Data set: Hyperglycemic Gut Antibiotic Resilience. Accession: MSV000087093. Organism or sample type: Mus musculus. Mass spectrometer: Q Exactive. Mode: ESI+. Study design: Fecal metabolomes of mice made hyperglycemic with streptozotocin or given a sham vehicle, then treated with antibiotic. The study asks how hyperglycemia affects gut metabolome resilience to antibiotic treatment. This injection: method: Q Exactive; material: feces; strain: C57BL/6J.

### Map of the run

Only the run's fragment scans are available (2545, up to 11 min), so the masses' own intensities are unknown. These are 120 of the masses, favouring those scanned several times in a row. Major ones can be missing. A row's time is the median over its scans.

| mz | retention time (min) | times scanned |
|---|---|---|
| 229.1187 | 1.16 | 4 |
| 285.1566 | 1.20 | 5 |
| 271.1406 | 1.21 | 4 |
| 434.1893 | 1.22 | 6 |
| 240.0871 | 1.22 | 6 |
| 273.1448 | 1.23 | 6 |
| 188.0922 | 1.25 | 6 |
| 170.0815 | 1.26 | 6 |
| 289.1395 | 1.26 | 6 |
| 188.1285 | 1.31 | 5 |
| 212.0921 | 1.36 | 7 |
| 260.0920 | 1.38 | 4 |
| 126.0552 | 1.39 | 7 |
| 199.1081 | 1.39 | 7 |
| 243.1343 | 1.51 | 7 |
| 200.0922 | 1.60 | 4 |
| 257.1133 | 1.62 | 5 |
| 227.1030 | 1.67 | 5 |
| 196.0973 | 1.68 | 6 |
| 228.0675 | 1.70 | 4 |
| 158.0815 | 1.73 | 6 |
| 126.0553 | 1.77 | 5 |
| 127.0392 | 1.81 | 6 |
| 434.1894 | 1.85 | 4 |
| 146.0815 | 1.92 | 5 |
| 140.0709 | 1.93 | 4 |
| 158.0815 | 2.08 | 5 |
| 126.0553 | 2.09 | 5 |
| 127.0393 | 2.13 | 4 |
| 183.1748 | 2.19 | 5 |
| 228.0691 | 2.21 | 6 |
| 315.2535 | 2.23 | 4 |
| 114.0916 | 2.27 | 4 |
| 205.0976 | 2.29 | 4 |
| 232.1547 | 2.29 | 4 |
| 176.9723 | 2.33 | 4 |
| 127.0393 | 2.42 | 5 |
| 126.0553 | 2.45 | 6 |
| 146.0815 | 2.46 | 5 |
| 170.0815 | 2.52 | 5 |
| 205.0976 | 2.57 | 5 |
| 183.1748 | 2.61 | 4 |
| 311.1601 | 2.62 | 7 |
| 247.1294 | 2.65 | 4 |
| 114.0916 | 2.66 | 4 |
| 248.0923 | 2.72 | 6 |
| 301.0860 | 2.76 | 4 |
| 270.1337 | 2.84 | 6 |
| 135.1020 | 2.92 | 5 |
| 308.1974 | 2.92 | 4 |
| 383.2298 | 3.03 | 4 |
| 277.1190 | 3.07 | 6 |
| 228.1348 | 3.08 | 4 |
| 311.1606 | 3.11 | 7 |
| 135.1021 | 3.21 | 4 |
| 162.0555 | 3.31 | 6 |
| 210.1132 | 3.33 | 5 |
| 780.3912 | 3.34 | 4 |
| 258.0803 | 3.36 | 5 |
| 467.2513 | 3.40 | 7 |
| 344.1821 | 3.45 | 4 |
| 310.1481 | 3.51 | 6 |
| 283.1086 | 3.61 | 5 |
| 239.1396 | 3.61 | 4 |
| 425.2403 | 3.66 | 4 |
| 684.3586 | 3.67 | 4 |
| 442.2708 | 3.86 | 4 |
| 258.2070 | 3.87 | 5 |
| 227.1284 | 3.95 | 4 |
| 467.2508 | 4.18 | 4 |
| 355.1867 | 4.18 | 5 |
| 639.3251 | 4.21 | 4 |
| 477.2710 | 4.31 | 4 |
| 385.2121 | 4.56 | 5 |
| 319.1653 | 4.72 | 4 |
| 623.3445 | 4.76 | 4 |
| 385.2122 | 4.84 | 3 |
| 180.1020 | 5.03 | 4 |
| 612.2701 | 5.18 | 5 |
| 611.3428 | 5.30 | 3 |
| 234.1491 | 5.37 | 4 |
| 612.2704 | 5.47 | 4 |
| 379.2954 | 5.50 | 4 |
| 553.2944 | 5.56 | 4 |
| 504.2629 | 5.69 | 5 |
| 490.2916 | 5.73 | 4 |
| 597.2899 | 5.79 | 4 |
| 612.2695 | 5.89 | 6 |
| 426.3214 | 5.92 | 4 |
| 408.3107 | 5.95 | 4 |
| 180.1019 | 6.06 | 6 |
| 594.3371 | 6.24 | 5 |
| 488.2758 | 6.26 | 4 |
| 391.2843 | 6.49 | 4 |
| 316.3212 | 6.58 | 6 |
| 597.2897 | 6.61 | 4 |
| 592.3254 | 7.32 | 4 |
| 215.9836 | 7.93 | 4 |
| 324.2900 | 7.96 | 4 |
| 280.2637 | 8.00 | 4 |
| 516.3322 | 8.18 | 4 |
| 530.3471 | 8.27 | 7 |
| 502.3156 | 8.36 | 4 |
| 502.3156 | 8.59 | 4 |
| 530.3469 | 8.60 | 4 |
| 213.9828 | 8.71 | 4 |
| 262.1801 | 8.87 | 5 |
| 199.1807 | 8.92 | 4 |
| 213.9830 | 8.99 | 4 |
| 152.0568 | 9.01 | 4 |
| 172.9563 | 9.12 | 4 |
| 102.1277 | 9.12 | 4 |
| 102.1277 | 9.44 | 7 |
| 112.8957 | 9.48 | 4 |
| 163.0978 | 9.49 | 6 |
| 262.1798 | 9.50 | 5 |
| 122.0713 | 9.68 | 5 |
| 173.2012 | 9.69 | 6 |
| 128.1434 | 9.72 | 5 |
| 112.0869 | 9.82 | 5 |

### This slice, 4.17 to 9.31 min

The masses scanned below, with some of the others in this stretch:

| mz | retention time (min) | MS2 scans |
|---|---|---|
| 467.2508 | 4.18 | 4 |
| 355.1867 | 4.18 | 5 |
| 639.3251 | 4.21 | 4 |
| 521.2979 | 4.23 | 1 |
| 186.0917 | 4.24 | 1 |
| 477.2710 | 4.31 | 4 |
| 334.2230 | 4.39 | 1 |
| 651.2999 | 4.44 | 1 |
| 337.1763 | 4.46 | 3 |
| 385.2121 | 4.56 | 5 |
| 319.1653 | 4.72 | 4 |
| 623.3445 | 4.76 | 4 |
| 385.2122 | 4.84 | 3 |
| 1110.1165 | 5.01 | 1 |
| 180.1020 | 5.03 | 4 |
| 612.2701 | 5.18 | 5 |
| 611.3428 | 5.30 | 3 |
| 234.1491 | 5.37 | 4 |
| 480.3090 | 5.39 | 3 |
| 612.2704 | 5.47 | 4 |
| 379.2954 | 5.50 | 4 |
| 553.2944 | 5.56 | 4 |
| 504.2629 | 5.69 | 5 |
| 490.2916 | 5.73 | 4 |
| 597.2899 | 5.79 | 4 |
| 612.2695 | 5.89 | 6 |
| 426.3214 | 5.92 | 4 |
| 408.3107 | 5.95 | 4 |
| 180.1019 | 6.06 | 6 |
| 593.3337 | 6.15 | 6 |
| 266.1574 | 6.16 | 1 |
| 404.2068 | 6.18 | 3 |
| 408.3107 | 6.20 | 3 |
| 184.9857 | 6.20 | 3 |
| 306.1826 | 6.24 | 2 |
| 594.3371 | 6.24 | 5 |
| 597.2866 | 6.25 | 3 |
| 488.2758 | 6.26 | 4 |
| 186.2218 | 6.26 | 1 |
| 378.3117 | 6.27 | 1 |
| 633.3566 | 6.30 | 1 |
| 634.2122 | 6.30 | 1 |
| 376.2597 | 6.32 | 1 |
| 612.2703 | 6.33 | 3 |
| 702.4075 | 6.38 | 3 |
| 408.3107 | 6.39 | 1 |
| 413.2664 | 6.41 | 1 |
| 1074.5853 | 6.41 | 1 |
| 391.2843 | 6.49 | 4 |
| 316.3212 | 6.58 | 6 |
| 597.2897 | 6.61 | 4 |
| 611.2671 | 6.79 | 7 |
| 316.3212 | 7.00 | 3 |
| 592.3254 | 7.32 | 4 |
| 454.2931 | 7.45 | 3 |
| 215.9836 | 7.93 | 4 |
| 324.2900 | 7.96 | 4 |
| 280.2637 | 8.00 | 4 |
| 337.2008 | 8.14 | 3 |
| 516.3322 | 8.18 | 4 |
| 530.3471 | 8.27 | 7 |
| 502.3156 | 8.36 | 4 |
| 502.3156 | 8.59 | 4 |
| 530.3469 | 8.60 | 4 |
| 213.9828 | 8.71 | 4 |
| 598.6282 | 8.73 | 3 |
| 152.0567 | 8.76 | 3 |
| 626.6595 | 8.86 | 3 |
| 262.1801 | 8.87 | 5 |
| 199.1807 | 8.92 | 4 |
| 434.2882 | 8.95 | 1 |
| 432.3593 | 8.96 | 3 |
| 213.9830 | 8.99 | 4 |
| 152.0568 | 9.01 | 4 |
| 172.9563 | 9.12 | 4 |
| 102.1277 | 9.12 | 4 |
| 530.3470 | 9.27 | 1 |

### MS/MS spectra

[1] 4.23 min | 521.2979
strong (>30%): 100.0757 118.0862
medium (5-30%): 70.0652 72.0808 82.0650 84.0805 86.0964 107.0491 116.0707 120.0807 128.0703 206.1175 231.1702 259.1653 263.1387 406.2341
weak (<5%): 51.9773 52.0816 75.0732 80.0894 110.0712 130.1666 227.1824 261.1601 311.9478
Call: Ion C26H41N4O7+, likely [M+H]+ of C26H40N4O7; structure open. (p = 0.99). Class: Carboxylic acids and derivatives.
Peak assignments: 70.0652 = C4H8N+; 72.0808 = C4H10N+; 82.0650 = C5H8N+; 84.0805 = C5H10N+; 86.0964 = C5H12N+; 100.0757 = C5H10NO+; 107.0491 = C7H7O+; 116.0707 = C5H10NO2+; 118.0862 = C5H12NO2+; 120.0807 = C8H10N+; 128.0703 = C6H10NO2+; 206.1175 = C12H16NO2+; 231.1702 = C11H23N2O3+; 259.1653 = C12H23N2O4+; 263.1387 = C14H19N2O3+; 406.2341 = C21H32N3O5+

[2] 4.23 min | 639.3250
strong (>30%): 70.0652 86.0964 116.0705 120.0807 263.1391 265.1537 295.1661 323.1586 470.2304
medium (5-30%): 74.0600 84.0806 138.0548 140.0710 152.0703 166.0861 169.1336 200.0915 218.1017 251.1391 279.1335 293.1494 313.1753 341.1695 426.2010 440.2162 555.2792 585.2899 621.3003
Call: Ion C30H47N4O11+, likely [M+H]+ of C30H46N4O11; structure open. (p = 0.95). Class: Carboxylic acids and derivatives.
Peak assignments: 70.0652 = C4H8N+; 74.0600 = C3H8NO+; 84.0806 = C5H10N+; 86.0964 = C5H12N+; 116.0705 = C5H10NO2+; 120.0807 = C8H10N+; 138.0548 = C7H8NO2+; 140.0710 = C7H10NO2+; 152.0703 = C8H10NO2+; 166.0861 = C9H12NO2+; 169.1336 = C9H17N2O+; 200.0915 = C9H14NO4+; 218.1017 = C9H16NO5+; 251.1391 = C13H19N2O3+; 263.1391 = C14H19N2O3+; 265.1537 = C14H21N2O3+; 279.1335 = C14H19N2O4+; 293.1494 = C15H21N2O4+; 295.1661 = C15H23N2O4+; 313.1753 = C15H25N2O5+; 323.1586 = C16H23N2O5+; 341.1695 = C16H25N2O6+; 426.2010 = C20H30N2O8+•; 440.2162 = C21H32N2O8+•; 470.2304 = C27H34O7+•; 585.2899 = C30H41N4O8+
Chance of each structure for C30H46N4O11 [M+H]+: 0.22 CCC(C)C(NC(=O)C(NCC(=O)C(O)C(O)C(O)CO)C(C)O)C(=O)NC(Cc1ccccc1)C(=O)N1CCCC1C(=O)O (in silico); 0.78 none of these

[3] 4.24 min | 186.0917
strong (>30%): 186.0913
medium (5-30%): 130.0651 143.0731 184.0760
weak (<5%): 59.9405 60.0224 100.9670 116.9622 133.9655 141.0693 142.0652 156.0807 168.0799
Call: Best formula C12H11NO as [M+H]+; not identified further.
Peak assignments: 130.0651 = C9H8N+; 141.0693 = C11H9+; 142.0652 = C10H8N+; 143.0731 = C10H9N+•; 156.0807 = C11H10N+; 168.0799 = C12H10N+; 186.0913 = C12H12NO+ (precursor)

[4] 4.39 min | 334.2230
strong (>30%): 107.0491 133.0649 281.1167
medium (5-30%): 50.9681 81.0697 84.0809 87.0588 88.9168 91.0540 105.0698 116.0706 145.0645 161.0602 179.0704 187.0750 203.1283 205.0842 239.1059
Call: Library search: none. Formula: undetermined. Fragments with one fitting formula: 116.0706 C5H10NO2+, 105.0698 C8H9+, 91.0540 C7H7+, 84.0809 C5H10N+, 81.0697 C6H9+.

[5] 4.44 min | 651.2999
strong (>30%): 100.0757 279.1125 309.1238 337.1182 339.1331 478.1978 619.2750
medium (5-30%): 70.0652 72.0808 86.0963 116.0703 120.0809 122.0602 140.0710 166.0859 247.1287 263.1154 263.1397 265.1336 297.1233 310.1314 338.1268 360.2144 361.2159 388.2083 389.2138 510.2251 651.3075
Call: Best ion formula, uncertain: C34H43N4O9+. A better scan would help confirm this. (p = 0.71).
Peak assignments: 70.0652 = C4H8N+; 72.0808 = C4H10N+; 86.0963 = C5H12N+; 100.0757 = C5H10NO+; 116.0703 = C5H10NO2+; 120.0809 = C8H10N+; 122.0602 = C7H8NO+; 140.0710 = C7H10NO2+; 166.0859 = C9H12NO2+; 247.1287 = C10H19N2O5+; 263.1397 = C14H19N2O3+; 265.1336 = C17H17N2O+; 279.1125 = C17H15N2O2+; 297.1233 = C17H17N2O3+; 309.1238 = C18H17N2O3+; 310.1314 = C18H18N2O3+•; 337.1182 = C19H17N2O4+; 338.1268 = C19H18N2O4+•; 339.1331 = C19H19N2O4+; 361.2159 = C25H29O2+; 388.2083 = C17H30N3O7+; 478.1978 = C26H28N3O6+; 619.2750 = C33H39N4O8+; 651.3075 = C34H43N4O9+ (precursor)

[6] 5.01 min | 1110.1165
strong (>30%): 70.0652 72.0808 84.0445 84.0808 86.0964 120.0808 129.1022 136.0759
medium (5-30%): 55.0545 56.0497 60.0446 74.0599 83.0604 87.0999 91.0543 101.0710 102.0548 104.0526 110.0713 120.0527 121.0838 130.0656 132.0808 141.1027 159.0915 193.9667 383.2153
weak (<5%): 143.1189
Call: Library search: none. Formula: undetermined. Fragments with one fitting formula: 159.0915 C10H11N2+, 141.1027 C7H13N2O+, 136.0759 C8H10NO+, 132.0808 C9H10N+, 130.0656 C9H8N+, 120.0808 C8H10N+, 102.0548 C4H8NO2+, 101.0710 C4H9N2O+, 91.0543 C7H7+, 86.0964 C5H12N+, 84.0808 C5H10N+, 84.0445 C4H6NO+, 83.0604 C4H7N2+, 74.0599 C3H8NO+, 72.0808 C4H10N+, 70.0652 C4H8N+, 60.0446 C2H6NO+, 56.0497 C3H6N+, 55.0545 C4H7+.

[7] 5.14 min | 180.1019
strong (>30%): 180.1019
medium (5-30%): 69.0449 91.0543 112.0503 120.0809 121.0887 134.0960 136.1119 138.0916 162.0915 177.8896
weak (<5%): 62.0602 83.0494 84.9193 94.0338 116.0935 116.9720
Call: Ion C10H14NO2+, likely [M+H]+ of C10H13NO2; structure open. A better scan would help confirm this. (p = 0.77).
Peak assignments: 62.0602 = C2H8NO+; 83.0494 = C5H7O+; 91.0543 = C7H7+; 120.0809 = C8H10N+; 121.0887 = C8H11N+•; 134.0960 = C9H12N+; 136.1119 = C9H14N+; 138.0916 = C8H12NO+; 162.0915 = C10H12NO+; 180.1019 = C10H14NO2+ (precursor)

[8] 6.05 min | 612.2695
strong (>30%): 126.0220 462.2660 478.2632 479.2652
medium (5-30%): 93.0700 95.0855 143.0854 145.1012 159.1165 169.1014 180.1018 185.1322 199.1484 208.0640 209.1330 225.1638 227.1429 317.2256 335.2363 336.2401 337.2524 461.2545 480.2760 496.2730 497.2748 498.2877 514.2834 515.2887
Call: Ion C26H47N2O10S2+, likely [M+NH4]+ of C26H43NO10S2; structure open. What was isolated is the M+1 isotope of that ion. (p = 0.75)

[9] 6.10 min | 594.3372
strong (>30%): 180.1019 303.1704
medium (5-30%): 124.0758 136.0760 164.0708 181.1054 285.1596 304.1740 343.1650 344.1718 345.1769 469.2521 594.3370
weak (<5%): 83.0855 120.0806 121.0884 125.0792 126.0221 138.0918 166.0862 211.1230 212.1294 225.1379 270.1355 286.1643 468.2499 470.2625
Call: Best ion formula, uncertain: C33H45N4O6+. What was isolated is the M+1 isotope of that ion. (p = 0.70)

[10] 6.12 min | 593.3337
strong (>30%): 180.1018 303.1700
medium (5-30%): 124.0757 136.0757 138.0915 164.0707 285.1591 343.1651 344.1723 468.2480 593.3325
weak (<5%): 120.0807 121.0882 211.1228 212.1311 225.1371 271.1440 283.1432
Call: [M+H]+ of C33H44N4O6, probably Urobilinogen, CCC1=C(C)C(Cc2[nH]c(Cc3[nH]c(CC4NC(=O)C(C)=C4CC)c(C)c3CCC(=O)O)c(CCC(=O)O)c2C)NC1=O. (p = 0.71). Class: Tetrapyrroles and derivatives.
Peak assignments: 124.0757 = C7H10NO+; 136.0757 = C8H10NO+; 138.0915 = C8H12NO+; 164.0707 = C9H10NO2+; 180.1018 = C10H14NO2+; 285.1591 = C17H21N2O2+; 303.1700 = C17H23N2O3+; 343.1651 = C19H23N2O4+; 344.1723 = C19H24N2O4+•; 468.2480 = C26H34N3O5+; 593.3325 = C33H45N4O6+ (precursor)
Chance of each structure for C33H44N4O6 [M+H]+: 0.71 Urobilinogen, CCC1=C(C)C(Cc2[nH]c(Cc3[nH]c(CC4NC(=O)C(C)=C4CC)c(C)c3CCC(=O)O)c(CCC(=O)O)c2C)NC1=O; 0.06 CCC1=C(C)C(Cc2[nH]c(Cc3[nH]c(CC4NC(=O)C(CC)=C4C)c(C)c3CCC(=O)O)c(CCC(=O)O)c2C)NC1=O; 0.23 none of these

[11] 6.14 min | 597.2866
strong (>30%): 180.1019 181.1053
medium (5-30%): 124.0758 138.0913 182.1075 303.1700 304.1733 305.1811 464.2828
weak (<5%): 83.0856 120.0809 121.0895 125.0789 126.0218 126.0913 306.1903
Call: Best ion formula, uncertain: C26H49N2O9S2+. A better scan would help confirm this. (p = 0.70).
Peak assignments: 120.0809 = C8H10N+; 124.0758 = C7H10NO+; 138.0913 = C8H12NO+; 180.1019 = C10H14NO2+; 303.1700 = C17H23N2O3+; 304.1733 = C18H26NOS+
Chance of each structure for C26H45NO9S2 [M+NH4]+: 0.12 Taurochenodeoxycholic acid 3-sulfate, CC(CCC(=O)NCCS(=O)(=O)O)C1CCC2C3C(O)CC4CC(OS(=O)(=O)O)CCC4(C)C3CCC12C; 0.03 Taurochenodeoxycholic acid 7-sulfate, CC(CCC(=O)NCCS(=O)(=O)O)C1CCC2C3C(OS(=O)(=O)O)CC4CC(O)CCC4(C)C3CCC12C; 0.85 none of these

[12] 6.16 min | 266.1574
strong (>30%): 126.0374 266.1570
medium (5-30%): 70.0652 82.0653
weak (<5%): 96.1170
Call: Ion C15H24NOS+, likely [M+H]+ of C15H23NOS; structure open. (p = 0.71).
Peak assignments: 70.0652 = C4H8N+; 82.0653 = C5H8N+; 126.0374 = C6H8NS+; 266.1570 = C15H24NOS+ (precursor)

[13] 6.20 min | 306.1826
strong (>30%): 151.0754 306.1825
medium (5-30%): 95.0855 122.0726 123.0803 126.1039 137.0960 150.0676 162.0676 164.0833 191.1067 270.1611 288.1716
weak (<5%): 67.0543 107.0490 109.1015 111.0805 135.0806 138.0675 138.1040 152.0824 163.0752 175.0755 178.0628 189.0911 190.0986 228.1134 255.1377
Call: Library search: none. Tentative formulas, best first: C16H24N3O3+, score 0.55. The first would be C16H23N3O3 as [M+H]+. Assuming C16H24N3O3+: fragment formulas: 288.1716 C16H22N3O2+, 270.1611 C16H20N3O+, 191.1067 C12H15O2+, 151.0754 C9H11O2+, 137.0960 C9H13O+, 123.0803 C8H11O+, 107.0490 C7H7O+, 95.0855 C7H11+. Losses from the precursor: H2O to 288.1716.

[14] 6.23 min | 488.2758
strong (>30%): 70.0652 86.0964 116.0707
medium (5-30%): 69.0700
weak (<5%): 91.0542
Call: Best ion formula, uncertain: C26H38N3O6+. (p = 0.88). Class: Carboxylic acids and derivatives.
Peak assignments: 69.0700 = C5H9+; 70.0652 = C4H8N+; 86.0964 = C5H12N+; 91.0542 = C7H7+; 116.0707 = C5H10NO2+

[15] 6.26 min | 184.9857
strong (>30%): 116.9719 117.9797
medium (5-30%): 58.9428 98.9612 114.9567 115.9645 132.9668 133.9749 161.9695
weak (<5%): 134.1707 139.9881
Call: Reads as inorganic or metal-containing ion. (p = 0.80)

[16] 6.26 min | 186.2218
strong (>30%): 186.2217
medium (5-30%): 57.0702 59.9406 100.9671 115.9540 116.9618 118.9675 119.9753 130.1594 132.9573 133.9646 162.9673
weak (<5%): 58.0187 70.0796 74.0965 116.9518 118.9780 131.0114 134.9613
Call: Composition C12H28N+; not identified further.

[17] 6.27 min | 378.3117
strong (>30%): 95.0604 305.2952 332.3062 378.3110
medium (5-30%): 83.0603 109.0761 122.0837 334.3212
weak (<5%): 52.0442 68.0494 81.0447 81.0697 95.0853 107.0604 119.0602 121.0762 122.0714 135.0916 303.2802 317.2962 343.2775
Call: Composition C22H40N3O2+; not identified further. (p = 0.90). Class: Carboxylic acids and derivatives. A better scan would help confirm this.
Peak assignments: 68.0494 = C4H6N+; 81.0447 = C4H5N2+; 83.0603 = C4H7N2+; 95.0604 = C5H7N2+; 95.0853 = C7H11+; 107.0604 = C6H7N2+; 109.0761 = C6H9N2+; 119.0602 = C7H7N2+; 121.0762 = C7H9N2+; 122.0714 = C6H8N3+; 122.0837 = C7H10N2+•; 135.0916 = C8H11N2+; 303.2802 = C20H35N2+; 305.2952 = C20H37N2+; 317.2962 = C21H37N2+; 332.3062 = C21H38N3+; 334.3212 = C21H40N3+; 378.3110 = C22H40N3O2+ (precursor)
Chance of each structure for C22H39N3O2 [M+H]+: 0.06 CCCCCCC=CCCCCCCCCNC(Cc1cnc[nH]1)C(=O)O (in silico); 0.05 CCCCCCCCCCCCCCCC1NC(C(=O)O)Cc2[nH]cnc21 (in silico); 0.89 none of these

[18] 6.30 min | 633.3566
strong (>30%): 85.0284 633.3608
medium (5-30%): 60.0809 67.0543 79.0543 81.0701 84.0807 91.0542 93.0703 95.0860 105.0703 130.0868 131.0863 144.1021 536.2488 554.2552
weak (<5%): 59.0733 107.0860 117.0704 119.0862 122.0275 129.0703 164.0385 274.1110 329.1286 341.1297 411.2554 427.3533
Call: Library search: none. Tentative formulas, best first: C34H53N2O7S+, score 0.15. Fragments with one fitting formula: 144.1021 C7H14NO2+, 131.0863 C10H11+, 130.0868 C6H12NO2+, 105.0703 C8H9+, 95.0860 C7H11+, 93.0703 C7H9+, 91.0542 C7H7+, 85.0284 C4H5O2+, 84.0807 C5H10N+, 81.0701 C6H9+, 79.0543 C6H7+, 67.0543 C5H7+, 60.0809 C3H10N+.

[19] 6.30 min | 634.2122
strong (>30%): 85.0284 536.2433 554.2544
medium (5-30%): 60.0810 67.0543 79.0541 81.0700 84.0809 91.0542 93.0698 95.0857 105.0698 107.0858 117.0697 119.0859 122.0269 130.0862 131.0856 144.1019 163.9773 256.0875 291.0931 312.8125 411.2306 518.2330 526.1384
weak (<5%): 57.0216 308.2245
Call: Ion C26H45KNO10S2+, likely [M+K]+ of C26H45NO10S2; structure open. This ion alone may not settle the call. (p = 0.72).
Peak assignments: 60.0810 = C3H10N+; 67.0543 = C5H7+; 79.0541 = C6H7+; 81.0700 = C6H9+; 84.0809 = C5H10N+; 85.0284 = C4H5O2+; 91.0542 = C7H7+; 93.0698 = C7H9+; 95.0857 = C7H11+; 105.0698 = C8H9+; 107.0858 = C8H11+; 117.0697 = C9H9+; 119.0859 = C9H11+; 122.0269 = C3H8NO2S+; 130.0862 = C6H12NO2+; 131.0856 = C10H11+; 144.1019 = C7H14NO2+; 163.9773 = C2H7KNO3S+; 308.2245 = C15H34NO3S+; 411.2306 = C24H36KO3+; 536.2433 = C26H43KNO6S+; 554.2544 = C26H45KNO7S+

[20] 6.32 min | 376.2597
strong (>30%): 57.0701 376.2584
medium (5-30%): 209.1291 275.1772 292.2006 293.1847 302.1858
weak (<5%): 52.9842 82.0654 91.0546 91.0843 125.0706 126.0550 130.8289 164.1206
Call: [M+H]+ of C21H33N3O3, probably CC(C)(C)C(=O)Nc1cc(NC(=O)C(C)(C)C)cc(NC(=O)C(C)(C)C)c1. (p = 0.72). Class: Benzene and substituted derivatives.
Peak assignments: 57.0701 = C4H9+ from *C(C)(C)C; 82.0654 = C5H8N+; 91.0546 = C7H7+; 125.0706 = C6H9N2O+; 126.0550 = C6H8NO2+; 209.1291 = C11H17N2O2+; 292.2006 = C16H26N3O2+ from *Nc1cc(NC(=O)C(C)(C)C)cc(NC(=O)C(C)(C)C)c1; 293.1847 = C16H25N2O3+; 302.1858 = C17H24N3O2+; 376.2584 = C21H34N3O3+ (precursor)
Chance of each structure for C21H33N3O3 [M+H]+: 0.72 CC(C)(C)C(=O)Nc1cc(NC(=O)C(C)(C)C)cc(NC(=O)C(C)(C)C)c1; 0.28 none of these

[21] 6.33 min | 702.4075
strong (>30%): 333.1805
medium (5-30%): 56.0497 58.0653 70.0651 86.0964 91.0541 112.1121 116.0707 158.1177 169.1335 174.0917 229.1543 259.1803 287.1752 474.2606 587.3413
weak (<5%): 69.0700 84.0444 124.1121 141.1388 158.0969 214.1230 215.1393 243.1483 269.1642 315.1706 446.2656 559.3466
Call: Ion C36H56N5O9+, likely [M+H]+ of C36H55N5O9; structure open. (p = 0.76). Class: Carboxylic acids and derivatives.
Peak assignments: 56.0497 = C3H6N+; 58.0653 = C3H8N+; 69.0700 = C5H9+; 70.0651 = C4H8N+; 86.0964 = C5H12N+; 91.0541 = C7H7+; 112.1121 = C7H14N+; 116.0707 = C5H10NO2+; 124.1121 = C8H14N+; 158.1177 = C8H16NO2+; 169.1335 = C9H17N2O+; 174.0917 = C11H12NO+; 229.1543 = C11H21N2O3+; 243.1483 = C15H19N2O+; 259.1803 = C16H23N2O+; 287.1752 = C17H23N2O2+; 333.1805 = C18H25N2O4+; 446.2656 = C24H36N3O5+; 474.2606 = C25H36N3O6+; 587.3413 = C31H47N4O7+

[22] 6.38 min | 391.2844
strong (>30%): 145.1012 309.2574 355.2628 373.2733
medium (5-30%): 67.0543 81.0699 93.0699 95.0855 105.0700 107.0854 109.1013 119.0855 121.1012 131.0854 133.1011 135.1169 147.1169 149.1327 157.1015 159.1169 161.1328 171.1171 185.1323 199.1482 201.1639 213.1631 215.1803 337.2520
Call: Neutral formula C24H38O4 ([M+H]+); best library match 12-Ketolithocholic acid, SMILES C(CC(=O)O)C(C)C1CCC2C3CCC4CC(O)CCC4(C)C3CC(=O)C12C. Belongs to Lipids and lipid-like molecules / Steroids and steroid derivatives.
Peak assignments: 81.0699 = C6H9+; 93.0699 = C7H9+; 95.0855 = C7H11+; 105.0700 = C8H9+; 107.0854 = C8H11+; 109.1013 = C8H13+; 119.0855 = C9H11+; 121.1012 = C9H13+; 131.0854 = C10H11+; 133.1011 = C10H13+; 135.1169 = C10H15+; 145.1012 = C11H13+; 147.1169 = C11H15+; 149.1327 = C11H17+; 157.1015 = C12H13+; 159.1169 = C12H15+; 161.1328 = C12H17+; 171.1171 = C13H15+; 185.1323 = C14H17+; 199.1482 = C15H19+; 201.1639 = C15H21+; 213.1631 = C16H21+; 215.1803 = C16H23+; 309.2574 = C23H33+; 337.2520 = C24H33O+; 355.2628 = C24H35O2+; 373.2733 = C24H37O3+

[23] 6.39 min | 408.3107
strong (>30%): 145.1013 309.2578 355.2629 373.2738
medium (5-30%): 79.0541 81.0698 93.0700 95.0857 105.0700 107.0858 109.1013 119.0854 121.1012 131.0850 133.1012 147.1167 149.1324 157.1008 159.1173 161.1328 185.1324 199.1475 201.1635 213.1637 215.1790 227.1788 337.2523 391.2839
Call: Tentatively 7alpha-hydroxy-3-oxo-5beta-cholan-24-oate, CC(CCC(=O)O)C1CCC2C3C(O)CC4CC(=O)CCC4(C)C3CCC12C or a related isomer (C24H38O4, [M+NH4]+). (p = 0.65). Class: Steroids and steroid derivatives.
Peak assignments: 79.0541 = C6H7+; 81.0698 = C6H9+; 93.0700 = C7H9+; 95.0857 = C7H11+; 105.0700 = C8H9+; 107.0858 = C8H11+; 109.1013 = C8H13+; 119.0854 = C9H11+; 121.1012 = C9H13+; 131.0850 = C10H11+; 133.1012 = C10H13+; 145.1013 = C11H13+; 147.1167 = C11H15+; 149.1324 = C11H17+; 157.1008 = C12H13+; 159.1173 = C12H15+; 161.1328 = C12H17+; 185.1324 = C14H17+; 199.1475 = C15H19+; 201.1635 = C15H21+; 213.1637 = C16H21+; 215.1790 = C16H23+; 309.2578 = C23H33+; 337.2523 = C24H33O+; 355.2629 = C24H35O2+; 373.2738 = C24H37O3+; 391.2839 = C24H39O4+

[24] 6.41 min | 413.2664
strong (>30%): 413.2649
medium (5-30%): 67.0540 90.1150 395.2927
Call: Comes out with scan 22, and together they fit one molecule, C24H38O4, as [M+H]+ there and [M+Na]+ here. So this ion is probably C24H38NaO4+.

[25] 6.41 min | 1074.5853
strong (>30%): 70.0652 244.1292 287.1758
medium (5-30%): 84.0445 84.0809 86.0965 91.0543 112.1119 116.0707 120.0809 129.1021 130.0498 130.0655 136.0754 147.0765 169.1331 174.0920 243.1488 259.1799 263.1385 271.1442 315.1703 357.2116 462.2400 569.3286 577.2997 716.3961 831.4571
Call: Best ion formula, uncertain: C54H92NO16S2+. This ion alone may not settle the call. (p = 0.77).
Peak assignments: 70.0652 = C4H8N+; 84.0445 = C4H6NO+; 84.0809 = C5H10N+; 86.0965 = C5H12N+; 91.0543 = C7H7+; 112.1119 = C7H14N+; 116.0707 = C5H10NO2+; 120.0809 = C8H10N+; 130.0498 = C5H8NO3+; 130.0655 = C9H8N+; 136.0754 = C8H10NO+; 174.0920 = C11H12NO+; 244.1292 = C16H20S+•; 357.2116 = C15H33O9+

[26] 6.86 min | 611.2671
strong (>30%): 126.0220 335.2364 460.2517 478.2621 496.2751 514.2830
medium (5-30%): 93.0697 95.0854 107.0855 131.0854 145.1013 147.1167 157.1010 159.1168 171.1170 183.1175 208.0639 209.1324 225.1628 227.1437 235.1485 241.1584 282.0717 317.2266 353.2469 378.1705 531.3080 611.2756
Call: Ion C26H47N2O10S2+, likely [M+NH4]+ of C26H43NO10S2; structure open. (p = 0.83).
Peak assignments: 93.0697 = C7H9+; 95.0854 = C7H11+; 107.0855 = C8H11+; 126.0220 = C2H8NO3S+; 131.0854 = C10H11+; 145.1013 = C11H13+; 147.1167 = C11H15+; 157.1010 = C12H13+; 159.1168 = C12H15+; 171.1170 = C13H15+; 183.1175 = C14H15+; 208.0639 = C7H14NO4S+; 225.1628 = C17H21+; 227.1437 = C16H19O+; 241.1584 = C17H21O+; 460.2517 = C22H38NO9+; 478.2621 = C22H40NO10+; 496.2751 = C23H46NO6S2+; 514.2830 = C26H44NO7S+; 531.3080 = C26H47N2O7S+
Chance of each structure for C26H43NO10S2 [M+NH4]+: 0.06 CC(CCC(=O)NCCS(=O)(=O)O)C1CCC2C3C(=O)CC4CC(OS(=O)(=O)O)CCC4(C)C3CC(O)C12C (in silico); 0.04 CC(CCC(=O)NCCS(=O)(=O)O)C1CCC2C3C(OS(=O)(=O)O)CC4CC(=O)CCC4(C)C3CC(O)C12C (in silico); 0.90 none of these

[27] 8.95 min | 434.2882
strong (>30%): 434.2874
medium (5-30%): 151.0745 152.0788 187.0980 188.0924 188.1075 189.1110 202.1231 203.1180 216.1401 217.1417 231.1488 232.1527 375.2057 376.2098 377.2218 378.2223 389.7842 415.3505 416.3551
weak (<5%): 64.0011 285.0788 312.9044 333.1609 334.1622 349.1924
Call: Composition C28H37N2O2+; not identified further. What was isolated is the M+1 isotope of that ion.

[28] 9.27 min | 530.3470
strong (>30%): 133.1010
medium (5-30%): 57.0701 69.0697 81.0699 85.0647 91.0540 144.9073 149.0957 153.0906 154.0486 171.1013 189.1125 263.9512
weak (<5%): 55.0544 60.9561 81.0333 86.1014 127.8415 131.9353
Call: Ion C31H48NO6+, likely [M+NH4]+ of C31H44O6; structure open. (p = 0.87). Class: Benzene and substituted derivatives.
Peak assignments: 55.0544 = C4H7+; 57.0701 = C4H9+; 69.0697 = C5H9+; 81.0333 = C5H5O+; 81.0699 = C6H9+; 85.0647 = C5H9O+; 91.0540 = C7H7+; 133.1010 = C10H13+; 149.0957 = C10H13O+; 153.0906 = C9H13O2+; 171.1013 = C9H15O3+; 189.1125 = C9H17O4+

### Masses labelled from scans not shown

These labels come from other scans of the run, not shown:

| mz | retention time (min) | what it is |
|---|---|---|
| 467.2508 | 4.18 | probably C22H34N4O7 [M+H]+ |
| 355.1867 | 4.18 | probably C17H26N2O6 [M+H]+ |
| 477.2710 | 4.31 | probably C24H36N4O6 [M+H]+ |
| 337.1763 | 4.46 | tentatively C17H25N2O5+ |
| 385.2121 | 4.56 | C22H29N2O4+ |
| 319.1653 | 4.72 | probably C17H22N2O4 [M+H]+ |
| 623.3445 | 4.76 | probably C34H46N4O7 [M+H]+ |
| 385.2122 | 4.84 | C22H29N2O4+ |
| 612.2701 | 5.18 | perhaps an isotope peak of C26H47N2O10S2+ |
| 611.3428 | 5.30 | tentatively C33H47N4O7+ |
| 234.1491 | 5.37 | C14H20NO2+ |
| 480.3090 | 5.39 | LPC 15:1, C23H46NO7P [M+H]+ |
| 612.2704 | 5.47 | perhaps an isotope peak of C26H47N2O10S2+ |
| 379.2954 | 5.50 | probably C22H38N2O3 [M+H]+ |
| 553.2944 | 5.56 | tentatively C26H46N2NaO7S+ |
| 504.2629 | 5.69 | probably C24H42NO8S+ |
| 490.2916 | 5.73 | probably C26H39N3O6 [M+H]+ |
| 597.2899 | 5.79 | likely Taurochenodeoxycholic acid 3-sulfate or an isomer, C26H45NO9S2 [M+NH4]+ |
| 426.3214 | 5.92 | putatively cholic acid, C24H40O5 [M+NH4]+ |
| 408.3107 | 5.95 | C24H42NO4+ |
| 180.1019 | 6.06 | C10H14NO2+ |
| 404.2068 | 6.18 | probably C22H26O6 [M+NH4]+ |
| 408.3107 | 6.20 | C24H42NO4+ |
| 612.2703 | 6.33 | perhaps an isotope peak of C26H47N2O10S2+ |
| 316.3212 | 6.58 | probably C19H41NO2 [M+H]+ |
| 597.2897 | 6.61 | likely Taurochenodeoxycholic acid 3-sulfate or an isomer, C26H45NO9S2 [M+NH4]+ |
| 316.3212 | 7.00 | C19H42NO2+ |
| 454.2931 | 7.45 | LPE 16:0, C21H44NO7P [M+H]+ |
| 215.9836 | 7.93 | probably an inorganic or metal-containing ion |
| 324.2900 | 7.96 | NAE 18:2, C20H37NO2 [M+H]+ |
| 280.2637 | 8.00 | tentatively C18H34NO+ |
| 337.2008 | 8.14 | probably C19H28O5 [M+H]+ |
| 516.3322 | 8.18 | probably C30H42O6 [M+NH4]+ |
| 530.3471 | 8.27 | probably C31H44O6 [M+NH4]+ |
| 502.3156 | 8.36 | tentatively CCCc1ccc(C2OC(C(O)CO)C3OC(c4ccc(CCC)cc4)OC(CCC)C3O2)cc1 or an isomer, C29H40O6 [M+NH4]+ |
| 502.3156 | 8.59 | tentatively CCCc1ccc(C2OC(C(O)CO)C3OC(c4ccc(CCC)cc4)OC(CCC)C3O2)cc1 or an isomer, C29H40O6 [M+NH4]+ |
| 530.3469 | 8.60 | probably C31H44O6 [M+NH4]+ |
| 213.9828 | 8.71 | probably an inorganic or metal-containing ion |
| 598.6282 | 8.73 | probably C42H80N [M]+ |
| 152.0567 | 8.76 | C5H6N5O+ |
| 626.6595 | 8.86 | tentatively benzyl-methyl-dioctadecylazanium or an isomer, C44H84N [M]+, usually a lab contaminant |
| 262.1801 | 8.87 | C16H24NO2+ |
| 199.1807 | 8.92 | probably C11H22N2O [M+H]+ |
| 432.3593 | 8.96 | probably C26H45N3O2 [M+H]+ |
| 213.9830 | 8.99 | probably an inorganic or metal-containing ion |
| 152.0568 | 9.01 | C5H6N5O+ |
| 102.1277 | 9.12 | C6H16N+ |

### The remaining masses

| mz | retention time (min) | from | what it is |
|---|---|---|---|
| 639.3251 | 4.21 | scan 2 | probably C30H46N4O11 [M+H]+ |
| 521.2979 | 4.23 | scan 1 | probably C26H40N4O7 [M+H]+ |
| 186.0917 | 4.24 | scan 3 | probably C12H11NO [M+H]+ |
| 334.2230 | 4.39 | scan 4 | unknown |
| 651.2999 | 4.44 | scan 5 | tentatively C34H43N4O9+ |
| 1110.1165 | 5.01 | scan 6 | unknown |
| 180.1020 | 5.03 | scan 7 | probably C10H13NO2 [M+H]+ |
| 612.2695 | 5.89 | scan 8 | perhaps an isotope peak of C26H47N2O10S2+ |
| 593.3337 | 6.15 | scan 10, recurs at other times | likely Urobilinogen, C33H44N4O6 [M+H]+ (perhaps background, or a peak's tail) |
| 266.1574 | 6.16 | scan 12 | probably C15H23NOS [M+H]+ |
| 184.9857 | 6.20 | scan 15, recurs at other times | probably an inorganic or metal-containing ion (perhaps background, or a peak's tail) |
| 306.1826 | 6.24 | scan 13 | unknown |
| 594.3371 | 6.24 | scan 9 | perhaps an isotope peak of C33H45N4O6+ |
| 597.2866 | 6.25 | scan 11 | tentatively C26H49N2O9S2+ |
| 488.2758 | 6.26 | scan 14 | tentatively C26H38N3O6+ |
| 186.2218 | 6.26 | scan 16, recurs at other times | probably C12H28N+ (perhaps background, or a peak's tail) |
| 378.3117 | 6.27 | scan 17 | probably C22H40N3O2+ |
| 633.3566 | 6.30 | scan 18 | unknown |
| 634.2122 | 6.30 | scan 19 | probably C26H45NO10S2 [M+K]+ |
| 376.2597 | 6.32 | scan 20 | likely CC(C)(C)C(=O)Nc1cc(NC(=O)C(C)(C)C)cc(NC(=O)C(C)(C)C)c1, C21H33N3O3 [M+H]+, usually a lab contaminant |
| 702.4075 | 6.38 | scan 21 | probably C36H55N5O9 [M+H]+ |
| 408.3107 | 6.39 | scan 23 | tentatively 7alpha-hydroxy-3-oxo-5beta-cholan-24-oate or an isomer, C24H38O4 [M+NH4]+ |
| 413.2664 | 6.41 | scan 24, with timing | probably [M+Na]+ of the molecule that gives 391.2843 (putatively 12-Ketolithocholic acid) |
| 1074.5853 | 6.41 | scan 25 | tentatively C54H92NO16S2+ |
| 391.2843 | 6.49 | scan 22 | putatively 12-Ketolithocholic acid, C24H38O4 [M+H]+ |
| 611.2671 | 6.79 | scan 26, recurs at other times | probably C26H43NO10S2 [M+NH4]+ (perhaps background, or a peak's tail) |
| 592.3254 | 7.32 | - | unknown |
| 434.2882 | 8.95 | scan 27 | perhaps an isotope peak of C28H37N2O2+ |
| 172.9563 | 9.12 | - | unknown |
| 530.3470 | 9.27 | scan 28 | probably C31H44O6 [M+NH4]+ |

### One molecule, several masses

- At 6.49 min, 2 masses probably come from one molecule, putatively 12-Ketolithocholic acid (C24H38O4): 391.2843 [M+H]+ and 413.2664 [M+Na]+.